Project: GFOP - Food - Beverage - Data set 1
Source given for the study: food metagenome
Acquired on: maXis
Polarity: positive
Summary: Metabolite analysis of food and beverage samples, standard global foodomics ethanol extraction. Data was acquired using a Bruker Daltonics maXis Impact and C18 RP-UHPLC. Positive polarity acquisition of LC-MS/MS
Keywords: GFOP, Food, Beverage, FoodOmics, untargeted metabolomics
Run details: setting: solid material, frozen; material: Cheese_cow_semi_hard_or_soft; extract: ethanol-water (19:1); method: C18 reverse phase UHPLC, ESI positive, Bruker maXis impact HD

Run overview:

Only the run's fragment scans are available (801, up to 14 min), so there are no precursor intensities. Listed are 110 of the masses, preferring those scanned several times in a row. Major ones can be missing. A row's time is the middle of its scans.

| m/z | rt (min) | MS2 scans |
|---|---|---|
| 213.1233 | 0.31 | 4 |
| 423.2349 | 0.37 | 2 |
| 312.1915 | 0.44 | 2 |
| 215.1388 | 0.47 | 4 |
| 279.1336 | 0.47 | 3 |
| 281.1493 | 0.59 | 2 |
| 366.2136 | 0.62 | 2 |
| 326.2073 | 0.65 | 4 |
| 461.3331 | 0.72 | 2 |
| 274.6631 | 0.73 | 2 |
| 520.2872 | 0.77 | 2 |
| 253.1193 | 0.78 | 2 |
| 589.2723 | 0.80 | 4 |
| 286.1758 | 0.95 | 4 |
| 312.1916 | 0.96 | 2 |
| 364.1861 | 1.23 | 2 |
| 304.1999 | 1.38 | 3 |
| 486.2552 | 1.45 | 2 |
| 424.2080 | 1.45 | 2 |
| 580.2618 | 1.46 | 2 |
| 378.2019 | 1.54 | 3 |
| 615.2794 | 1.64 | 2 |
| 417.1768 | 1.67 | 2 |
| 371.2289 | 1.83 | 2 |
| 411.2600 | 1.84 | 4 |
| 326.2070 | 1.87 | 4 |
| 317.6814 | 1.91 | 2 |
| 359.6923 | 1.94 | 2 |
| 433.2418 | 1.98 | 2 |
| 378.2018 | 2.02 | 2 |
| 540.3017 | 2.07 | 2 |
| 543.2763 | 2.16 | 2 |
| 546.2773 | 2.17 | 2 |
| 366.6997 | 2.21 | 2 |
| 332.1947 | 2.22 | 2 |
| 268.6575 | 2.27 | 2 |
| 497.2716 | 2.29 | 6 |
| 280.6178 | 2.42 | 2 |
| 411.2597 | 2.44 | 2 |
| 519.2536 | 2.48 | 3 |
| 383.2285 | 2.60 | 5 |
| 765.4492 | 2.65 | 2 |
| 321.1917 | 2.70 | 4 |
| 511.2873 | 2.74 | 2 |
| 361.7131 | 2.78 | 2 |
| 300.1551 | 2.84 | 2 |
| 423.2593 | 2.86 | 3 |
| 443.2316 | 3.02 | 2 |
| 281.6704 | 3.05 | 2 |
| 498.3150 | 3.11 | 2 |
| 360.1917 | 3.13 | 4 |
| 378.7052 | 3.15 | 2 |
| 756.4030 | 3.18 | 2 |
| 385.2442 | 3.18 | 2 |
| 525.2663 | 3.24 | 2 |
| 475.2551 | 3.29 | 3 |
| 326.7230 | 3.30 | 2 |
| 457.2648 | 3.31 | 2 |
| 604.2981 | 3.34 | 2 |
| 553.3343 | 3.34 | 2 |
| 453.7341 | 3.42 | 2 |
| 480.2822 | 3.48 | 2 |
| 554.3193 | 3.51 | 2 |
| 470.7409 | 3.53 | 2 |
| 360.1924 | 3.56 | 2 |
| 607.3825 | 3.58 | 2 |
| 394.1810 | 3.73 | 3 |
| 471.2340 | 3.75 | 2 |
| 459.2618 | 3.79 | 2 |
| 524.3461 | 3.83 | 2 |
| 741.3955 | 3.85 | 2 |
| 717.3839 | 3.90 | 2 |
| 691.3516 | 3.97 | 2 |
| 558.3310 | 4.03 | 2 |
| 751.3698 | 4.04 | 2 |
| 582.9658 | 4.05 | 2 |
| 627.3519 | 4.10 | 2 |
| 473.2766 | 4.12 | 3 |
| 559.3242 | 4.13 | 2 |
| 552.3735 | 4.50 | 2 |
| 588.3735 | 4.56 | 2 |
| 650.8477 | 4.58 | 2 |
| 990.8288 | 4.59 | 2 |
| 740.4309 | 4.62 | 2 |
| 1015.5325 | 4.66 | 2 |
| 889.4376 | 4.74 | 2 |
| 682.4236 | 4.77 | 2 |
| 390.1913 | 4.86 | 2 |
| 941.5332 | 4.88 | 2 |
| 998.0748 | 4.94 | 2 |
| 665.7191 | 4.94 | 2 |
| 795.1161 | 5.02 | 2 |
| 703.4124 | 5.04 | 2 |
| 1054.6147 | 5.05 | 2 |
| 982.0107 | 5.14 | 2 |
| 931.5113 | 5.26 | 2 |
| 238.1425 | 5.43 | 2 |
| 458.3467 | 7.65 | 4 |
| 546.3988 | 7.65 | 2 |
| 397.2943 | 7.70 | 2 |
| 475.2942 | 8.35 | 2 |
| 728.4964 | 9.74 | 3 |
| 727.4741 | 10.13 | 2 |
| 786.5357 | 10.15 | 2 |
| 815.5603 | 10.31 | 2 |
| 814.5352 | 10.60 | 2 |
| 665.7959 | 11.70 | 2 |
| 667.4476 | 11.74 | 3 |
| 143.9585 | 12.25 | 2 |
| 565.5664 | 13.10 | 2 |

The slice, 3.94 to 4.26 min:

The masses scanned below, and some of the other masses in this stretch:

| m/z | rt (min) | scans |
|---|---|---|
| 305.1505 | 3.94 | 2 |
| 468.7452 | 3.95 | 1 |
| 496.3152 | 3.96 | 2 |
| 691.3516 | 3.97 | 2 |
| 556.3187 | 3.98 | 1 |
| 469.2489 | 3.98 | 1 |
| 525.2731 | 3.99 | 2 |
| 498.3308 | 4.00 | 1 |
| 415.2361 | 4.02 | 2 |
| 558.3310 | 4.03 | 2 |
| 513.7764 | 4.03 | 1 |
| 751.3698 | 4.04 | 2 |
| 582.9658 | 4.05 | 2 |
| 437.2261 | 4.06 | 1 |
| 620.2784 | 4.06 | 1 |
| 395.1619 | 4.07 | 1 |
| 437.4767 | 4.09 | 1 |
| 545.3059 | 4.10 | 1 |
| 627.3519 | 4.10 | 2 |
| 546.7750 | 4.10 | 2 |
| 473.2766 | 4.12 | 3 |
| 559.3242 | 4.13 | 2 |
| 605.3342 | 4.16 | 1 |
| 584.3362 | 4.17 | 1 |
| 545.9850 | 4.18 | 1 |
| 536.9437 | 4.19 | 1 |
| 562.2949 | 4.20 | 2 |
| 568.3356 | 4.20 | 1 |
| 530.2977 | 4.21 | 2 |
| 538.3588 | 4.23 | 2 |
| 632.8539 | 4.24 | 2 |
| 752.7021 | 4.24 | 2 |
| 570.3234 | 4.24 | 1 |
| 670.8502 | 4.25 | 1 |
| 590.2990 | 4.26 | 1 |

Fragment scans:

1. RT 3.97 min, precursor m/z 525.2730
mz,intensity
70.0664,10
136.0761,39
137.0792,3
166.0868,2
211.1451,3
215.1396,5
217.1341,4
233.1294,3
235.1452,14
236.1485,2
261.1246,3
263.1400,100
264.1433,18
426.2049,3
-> Assigned product ions: 215.1396 C10H19N2O3+, 136.0761 C8H10NO+. The ion is C28H37N4O6+.

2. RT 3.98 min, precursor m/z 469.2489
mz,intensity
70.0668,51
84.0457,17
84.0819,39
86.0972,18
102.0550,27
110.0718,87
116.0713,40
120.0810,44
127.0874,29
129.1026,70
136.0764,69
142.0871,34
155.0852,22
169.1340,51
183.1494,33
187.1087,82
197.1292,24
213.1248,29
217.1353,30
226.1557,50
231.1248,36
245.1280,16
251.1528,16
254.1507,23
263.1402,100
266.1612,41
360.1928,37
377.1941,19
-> Small ions: 155.0852 C12H11+, 129.1026 C6H13N2O+, 102.0550 C4H8NO2+. Formula: undetermined. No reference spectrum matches.

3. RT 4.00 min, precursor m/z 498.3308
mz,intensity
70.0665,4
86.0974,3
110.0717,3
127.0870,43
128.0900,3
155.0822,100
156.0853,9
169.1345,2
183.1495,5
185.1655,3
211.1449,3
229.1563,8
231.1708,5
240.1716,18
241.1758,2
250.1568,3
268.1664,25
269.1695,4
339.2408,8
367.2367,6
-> C24H44N5O6+; most likely C24H43N5O6 as [M+H]+. No structure assigned. (p = 0.98) Class: Polypeptides.

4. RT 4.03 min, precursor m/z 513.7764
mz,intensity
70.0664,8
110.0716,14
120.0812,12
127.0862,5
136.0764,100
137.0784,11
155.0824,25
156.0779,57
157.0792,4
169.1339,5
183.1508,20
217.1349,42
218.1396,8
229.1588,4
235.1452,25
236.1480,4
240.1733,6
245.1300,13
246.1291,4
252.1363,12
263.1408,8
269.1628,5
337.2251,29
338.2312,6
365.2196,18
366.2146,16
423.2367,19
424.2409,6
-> Small ions: 127.0862 C6H11N2O+. Formula: undetermined. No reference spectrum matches.

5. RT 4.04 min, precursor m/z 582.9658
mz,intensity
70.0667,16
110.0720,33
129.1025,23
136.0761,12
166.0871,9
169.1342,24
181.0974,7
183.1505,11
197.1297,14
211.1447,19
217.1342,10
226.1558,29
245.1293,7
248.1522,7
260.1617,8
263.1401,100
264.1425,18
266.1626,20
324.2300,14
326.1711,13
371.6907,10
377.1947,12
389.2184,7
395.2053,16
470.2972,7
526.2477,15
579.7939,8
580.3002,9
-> Small ions: 136.0761 C8H10NO+, 129.1025 C6H13N2O+. Formula: undetermined. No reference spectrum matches.

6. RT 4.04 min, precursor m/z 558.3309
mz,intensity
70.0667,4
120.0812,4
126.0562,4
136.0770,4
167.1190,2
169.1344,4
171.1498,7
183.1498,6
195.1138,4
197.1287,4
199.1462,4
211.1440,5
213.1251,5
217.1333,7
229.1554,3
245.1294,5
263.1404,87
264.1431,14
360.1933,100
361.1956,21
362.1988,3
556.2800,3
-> [M+H]+ of C29H43N5O6; a weak lead is CC(C)C(N)C(=O)NC(C(=O)N1CCCC1C(=O)N1CCCC1C(=O)NC(Cc1ccccc1)C(=O)O)C(C)C or something close to it. (p = 0.66) Class: Polypeptides.

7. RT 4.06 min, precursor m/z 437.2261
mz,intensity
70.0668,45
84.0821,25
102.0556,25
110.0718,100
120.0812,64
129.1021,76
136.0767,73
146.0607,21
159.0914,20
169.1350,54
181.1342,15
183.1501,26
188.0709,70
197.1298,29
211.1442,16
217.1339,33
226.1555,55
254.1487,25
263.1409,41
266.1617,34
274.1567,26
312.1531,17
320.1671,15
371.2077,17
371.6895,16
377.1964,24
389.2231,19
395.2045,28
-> Precursor loses CH4S to 389.2231. Small ions: 159.0914 C10H11N2+, 129.1021 C6H13N2O+. Often a marker: 159.0914 (tryptophan immonium); isomers are possible. Formula: undetermined. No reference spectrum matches.

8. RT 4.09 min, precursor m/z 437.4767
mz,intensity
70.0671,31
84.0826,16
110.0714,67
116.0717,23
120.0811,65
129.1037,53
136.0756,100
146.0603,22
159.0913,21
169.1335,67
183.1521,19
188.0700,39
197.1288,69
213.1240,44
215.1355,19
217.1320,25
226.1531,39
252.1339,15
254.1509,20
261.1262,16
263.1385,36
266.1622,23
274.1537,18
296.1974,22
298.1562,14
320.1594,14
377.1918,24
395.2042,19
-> Small ions: 169.1335 C9H17N2O+, 159.0913 C10H11N2+, 136.0756 C8H10NO+, 110.0714 C5H8N3+. Often a marker: 159.0913 (tryptophan immonium), 136.0756 (tyrosine immonium), 110.0714 (histidine immonium); isomers are possible. Formula: undetermined. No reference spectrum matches.

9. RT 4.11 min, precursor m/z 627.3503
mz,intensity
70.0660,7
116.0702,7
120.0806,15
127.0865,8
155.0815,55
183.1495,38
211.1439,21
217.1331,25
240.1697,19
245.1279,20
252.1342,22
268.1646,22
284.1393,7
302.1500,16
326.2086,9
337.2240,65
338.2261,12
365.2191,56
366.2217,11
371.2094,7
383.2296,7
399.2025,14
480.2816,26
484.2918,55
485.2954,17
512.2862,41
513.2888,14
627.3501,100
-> Peaks explained: 512.2862 C27H38N5O5+, 484.2918 C26H38N5O4+, 155.0815 C7H11N2O2+. C32H47N6O7+; most likely C32H46N6O7 as [M+H]+. No structure assigned. (p = 0.84). Class: Polypeptides.
Ranked candidates for C32H46N6O7 [M+H]+:
- CCC(C)C(NC(=O)C1CCCN1C(=O)CNC(=O)C1CCCN1C(=O)C(N)Cc1ccccc1)C(=O)N1CCCC1C(=O)O (in silico): 0.07
- CC(C)CC(NC(=O)C1CCCN1C(=O)CNC(=O)C1CCCN1C(=O)C(N)Cc1ccccc1)C(=O)N1CCCC1C(=O)O (in silico): 0.05
- none of these: 0.88

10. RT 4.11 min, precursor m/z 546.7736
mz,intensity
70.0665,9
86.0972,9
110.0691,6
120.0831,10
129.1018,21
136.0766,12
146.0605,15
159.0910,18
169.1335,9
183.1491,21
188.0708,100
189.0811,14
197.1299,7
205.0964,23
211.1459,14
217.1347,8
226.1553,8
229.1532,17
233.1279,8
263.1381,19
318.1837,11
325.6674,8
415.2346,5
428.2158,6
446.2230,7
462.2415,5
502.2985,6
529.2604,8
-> Small ions: 169.1335 C9H17N2O+, 159.0910 C10H11N2+, 129.1018 C6H13N2O+. Often a marker: 159.0910 (tryptophan immonium); isomers are possible. Formula: undetermined. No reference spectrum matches.

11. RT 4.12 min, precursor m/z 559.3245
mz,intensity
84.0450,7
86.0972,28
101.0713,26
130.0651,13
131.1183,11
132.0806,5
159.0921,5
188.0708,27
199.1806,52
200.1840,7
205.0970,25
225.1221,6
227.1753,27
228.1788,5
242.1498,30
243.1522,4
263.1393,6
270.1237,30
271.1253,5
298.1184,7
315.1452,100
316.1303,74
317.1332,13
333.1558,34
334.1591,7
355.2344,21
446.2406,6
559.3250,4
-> C28H43N6O6+; most likely C28H42N6O6 as [M+H]+. No structure assigned. (p = 0.94). Class: Polypeptides.
Ranked candidates for C28H42N6O6 [M+H]+:
- CCC(C)C(N)C(=O)NC(C(=O)NC(CCC(N)=O)C(=O)NC(Cc1c[nH]c2ccccc12)C(=O)O)C(C)CC (in silico): 0.05
- CCC(C)C(N)C(=O)NC(CC(C)C)C(=O)NC(CCC(N)=O)C(=O)NC(Cc1c[nH]c2ccccc12)C(=O)O (in silico): 0.03
- CC(C)CC(N)C(=O)NC(CC(C)C)C(=O)NC(CCC(N)=O)C(=O)NC(Cc1c[nH]c2ccccc12)C(=O)O (in silico): 0.03
- none of these: 0.89

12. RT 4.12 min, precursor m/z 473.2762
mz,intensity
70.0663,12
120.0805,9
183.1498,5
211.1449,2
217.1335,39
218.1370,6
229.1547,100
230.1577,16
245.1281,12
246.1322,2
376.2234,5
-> Peaks explained: 376.2234 C20H30N3O4+, 245.1281 C14H17N2O2+, 229.1547 C11H21N2O3+, 217.1335 C13H17N2O+. C25H37N4O5+; most likely C25H36N4O5 as [M+H]+. No structure assigned. (p = 0.99). Class: Polypeptides.
Ranked candidates for C25H36N4O5 [M+H]+:
- CCC(C)C(NC(=O)C1CCCN1C(=O)C(Cc1ccccc1)NC(=O)C1CCCN1)C(=O)O (in silico): 0.19
- CC(C)CC(NC(=O)C1CCCN1C(=O)C(Cc1ccccc1)NC(=O)C1CCCN1)C(=O)O (in silico): 0.03
- none of these: 0.78

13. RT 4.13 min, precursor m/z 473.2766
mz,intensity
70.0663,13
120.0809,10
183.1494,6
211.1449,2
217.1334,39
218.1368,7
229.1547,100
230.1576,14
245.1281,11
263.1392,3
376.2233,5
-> Assigned ions: 229.1547 C11H21N2O3+, 217.1334 C13H17N2O+. C25H37N4O5+; most likely C25H36N4O5 as [M+H]+. No structure assigned. (p = 0.99). Class: Polypeptides.
Ranked candidates for C25H36N4O5 [M+H]+:
- CCC(C)C(NC(=O)C1CCCN1C(=O)C(Cc1ccccc1)NC(=O)C1CCCN1)C(=O)O (in silico): 0.19
- CC(C)CC(NC(=O)C1CCCN1C(=O)C(Cc1ccccc1)NC(=O)C1CCCN1)C(=O)O (in silico): 0.03
- none of these: 0.78

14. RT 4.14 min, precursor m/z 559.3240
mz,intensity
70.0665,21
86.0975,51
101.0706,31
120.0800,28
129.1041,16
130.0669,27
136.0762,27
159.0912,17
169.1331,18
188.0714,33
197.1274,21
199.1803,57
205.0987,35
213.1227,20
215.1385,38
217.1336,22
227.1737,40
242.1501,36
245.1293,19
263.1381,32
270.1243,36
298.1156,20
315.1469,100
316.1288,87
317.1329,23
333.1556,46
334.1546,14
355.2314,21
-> Fragment formulas: 316.1288 C16H18N3O4+, 199.1803 C11H23N2O+. C28H43N6O6+; most likely C28H42N6O6 as [M+H]+. No structure assigned. (p = 0.92). Class: Polypeptides.
Ranked candidates for C28H42N6O6 [M+H]+:
- CCC(C)C(N)C(=O)NC(C(=O)NC(CCC(N)=O)C(=O)NC(Cc1c[nH]c2ccccc12)C(=O)O)C(C)CC (in silico): 0.05
- CCC(C)C(N)C(=O)NC(CC(C)C)C(=O)NC(CCC(N)=O)C(=O)NC(Cc1c[nH]c2ccccc12)C(=O)O (in silico): 0.03
- CC(C)CC(N)C(=O)NC(CC(C)C)C(=O)NC(CCC(N)=O)C(=O)NC(Cc1c[nH]c2ccccc12)C(=O)O (in silico): 0.03
- none of these: 0.89

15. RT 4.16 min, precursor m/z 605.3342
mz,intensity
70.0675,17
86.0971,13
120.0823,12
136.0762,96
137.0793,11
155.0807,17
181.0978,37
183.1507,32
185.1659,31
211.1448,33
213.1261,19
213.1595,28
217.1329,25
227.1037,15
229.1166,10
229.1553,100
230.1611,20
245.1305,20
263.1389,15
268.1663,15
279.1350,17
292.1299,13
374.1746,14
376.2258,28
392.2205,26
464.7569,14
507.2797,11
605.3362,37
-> Formula: undetermined. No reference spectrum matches.

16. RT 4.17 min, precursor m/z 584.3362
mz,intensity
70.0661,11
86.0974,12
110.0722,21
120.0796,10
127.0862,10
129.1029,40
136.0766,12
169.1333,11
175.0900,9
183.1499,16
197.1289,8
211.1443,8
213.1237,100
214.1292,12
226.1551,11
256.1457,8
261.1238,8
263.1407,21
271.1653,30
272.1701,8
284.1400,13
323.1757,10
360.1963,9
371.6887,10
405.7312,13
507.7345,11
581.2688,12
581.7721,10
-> Small ions: 169.1333 C9H17N2O+, 127.0862 C6H11N2O+. Formula: undetermined. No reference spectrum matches.

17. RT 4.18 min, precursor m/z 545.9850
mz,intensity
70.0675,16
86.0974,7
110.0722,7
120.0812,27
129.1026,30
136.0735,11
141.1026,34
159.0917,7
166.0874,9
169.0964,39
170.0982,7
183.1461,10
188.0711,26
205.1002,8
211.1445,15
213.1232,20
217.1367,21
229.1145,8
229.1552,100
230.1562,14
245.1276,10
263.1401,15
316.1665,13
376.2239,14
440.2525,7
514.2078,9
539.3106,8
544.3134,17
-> Small ions: 159.0917 C10H11N2+, 141.1026 C7H13N2O+, 129.1026 C6H13N2O+. Formula: undetermined. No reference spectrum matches.

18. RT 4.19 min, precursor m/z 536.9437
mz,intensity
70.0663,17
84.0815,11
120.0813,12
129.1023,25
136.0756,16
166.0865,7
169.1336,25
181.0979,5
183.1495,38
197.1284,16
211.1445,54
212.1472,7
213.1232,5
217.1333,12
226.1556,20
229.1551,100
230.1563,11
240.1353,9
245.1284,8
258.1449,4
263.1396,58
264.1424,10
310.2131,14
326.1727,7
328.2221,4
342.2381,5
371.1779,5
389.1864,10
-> Small ions: 169.1336 C9H17N2O+, 166.0865 C9H12NO2+, 136.0756 C8H10NO+, 129.1023 C6H13N2O+. Often a marker: 136.0756 (tyrosine immonium); isomers are possible. Formula: undetermined. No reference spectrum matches.

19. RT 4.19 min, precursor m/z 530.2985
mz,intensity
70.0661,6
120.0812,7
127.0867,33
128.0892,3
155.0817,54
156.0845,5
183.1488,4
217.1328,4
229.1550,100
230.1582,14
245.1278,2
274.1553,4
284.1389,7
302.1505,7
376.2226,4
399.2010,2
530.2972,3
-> C27H40N5O6+; most likely C27H39N5O6 as [M+H]+. No structure assigned. (p = 1.00). Class: Polypeptides.
Ranked candidates for C27H39N5O6 [M+H]+:
- CCC(C)C(NC(=O)C1CCCN1C(=O)C(Cc1ccccc1)NC(=O)C1CCCN1C(=O)CN)C(=O)O: 0.49
- CC(C)CC(NC(=O)C1CCCN1C(=O)C(Cc1ccccc1)NC(=O)C1CCCN1C(=O)CN)C(=O)O: 0.21
- none of these: 0.30

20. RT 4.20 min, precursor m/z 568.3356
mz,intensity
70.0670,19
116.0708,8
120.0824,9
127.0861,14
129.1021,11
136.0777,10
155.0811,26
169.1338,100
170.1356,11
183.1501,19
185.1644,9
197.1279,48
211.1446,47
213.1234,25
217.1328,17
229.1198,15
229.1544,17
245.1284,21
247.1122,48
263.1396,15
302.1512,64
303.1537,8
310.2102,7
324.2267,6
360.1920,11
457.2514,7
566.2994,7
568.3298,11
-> Small ions: 169.1338 C9H17N2O+, 155.0811 C7H11N2O2+, 129.1021 C6H13N2O+, 127.0861 C6H11N2O+, 116.0708 C5H10NO2+. Formula: undetermined. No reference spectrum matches.

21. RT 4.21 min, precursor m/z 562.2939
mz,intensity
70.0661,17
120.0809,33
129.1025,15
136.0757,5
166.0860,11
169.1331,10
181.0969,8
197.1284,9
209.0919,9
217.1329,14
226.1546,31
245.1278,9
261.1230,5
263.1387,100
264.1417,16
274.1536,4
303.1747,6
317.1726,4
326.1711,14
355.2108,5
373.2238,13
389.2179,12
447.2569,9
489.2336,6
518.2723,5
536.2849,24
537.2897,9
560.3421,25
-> Small ions: 169.1331 C9H17N2O+, 129.1025 C6H13N2O+. Formula candidates: C29H44N3O6S+, score 0.28. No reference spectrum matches.

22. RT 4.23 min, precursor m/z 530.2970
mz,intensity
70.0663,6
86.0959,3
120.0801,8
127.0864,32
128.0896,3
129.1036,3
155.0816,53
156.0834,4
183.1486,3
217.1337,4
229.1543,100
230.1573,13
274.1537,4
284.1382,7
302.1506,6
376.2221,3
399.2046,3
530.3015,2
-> C27H40N5O6+; most likely C27H39N5O6 as [M+H]+. No structure assigned. (p = 0.99).
Ranked candidates for C27H39N5O6 [M+H]+:
- CCC(C)C(NC(=O)C1CCCN1C(=O)C(Cc1ccccc1)NC(=O)C1CCCN1C(=O)CN)C(=O)O: 0.49
- CC(C)CC(NC(=O)C1CCCN1C(=O)C(Cc1ccccc1)NC(=O)C1CCCN1C(=O)CN)C(=O)O: 0.21
- none of these: 0.30

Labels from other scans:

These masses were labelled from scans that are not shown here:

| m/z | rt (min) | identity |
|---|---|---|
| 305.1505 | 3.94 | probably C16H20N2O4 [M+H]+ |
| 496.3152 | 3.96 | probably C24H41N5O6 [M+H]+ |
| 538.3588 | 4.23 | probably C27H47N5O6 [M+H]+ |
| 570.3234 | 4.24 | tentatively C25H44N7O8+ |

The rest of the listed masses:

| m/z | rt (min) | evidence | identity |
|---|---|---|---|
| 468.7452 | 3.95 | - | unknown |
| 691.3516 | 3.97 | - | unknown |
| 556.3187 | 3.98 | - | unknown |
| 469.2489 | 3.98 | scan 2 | unknown |
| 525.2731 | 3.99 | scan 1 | probably C28H37N4O6+ |
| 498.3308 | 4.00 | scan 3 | probably C24H43N5O6 [M+H]+ |
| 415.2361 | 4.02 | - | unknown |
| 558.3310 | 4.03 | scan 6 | tentatively CC(C)C(N)C(=O)NC(C(=O)N1CCCC1C(=O)N1CCCC1C(=O)NC(Cc1ccccc1)C(=O)O)C(C)C or an isomer, C29H43N5O6 [M+H]+ |
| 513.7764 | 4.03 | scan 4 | unknown |
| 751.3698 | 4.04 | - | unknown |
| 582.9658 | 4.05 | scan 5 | unknown |
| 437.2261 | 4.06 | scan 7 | unknown |
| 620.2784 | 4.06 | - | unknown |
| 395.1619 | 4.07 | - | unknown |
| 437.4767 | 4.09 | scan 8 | unknown |
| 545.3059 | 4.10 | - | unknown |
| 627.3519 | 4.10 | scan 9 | probably C32H46N6O7 [M+H]+ |
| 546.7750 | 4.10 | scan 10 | unknown |
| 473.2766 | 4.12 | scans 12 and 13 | probably C25H36N4O5 [M+H]+ |
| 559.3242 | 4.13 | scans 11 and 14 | probably C28H42N6O6 [M+H]+ |
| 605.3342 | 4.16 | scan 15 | unknown |
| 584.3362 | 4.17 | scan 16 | unknown |
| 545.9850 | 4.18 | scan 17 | unknown |
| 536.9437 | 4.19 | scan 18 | unknown |
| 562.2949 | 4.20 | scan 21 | unknown |
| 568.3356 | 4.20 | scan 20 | unknown |
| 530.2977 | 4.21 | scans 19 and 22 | probably C27H39N5O6 [M+H]+ |
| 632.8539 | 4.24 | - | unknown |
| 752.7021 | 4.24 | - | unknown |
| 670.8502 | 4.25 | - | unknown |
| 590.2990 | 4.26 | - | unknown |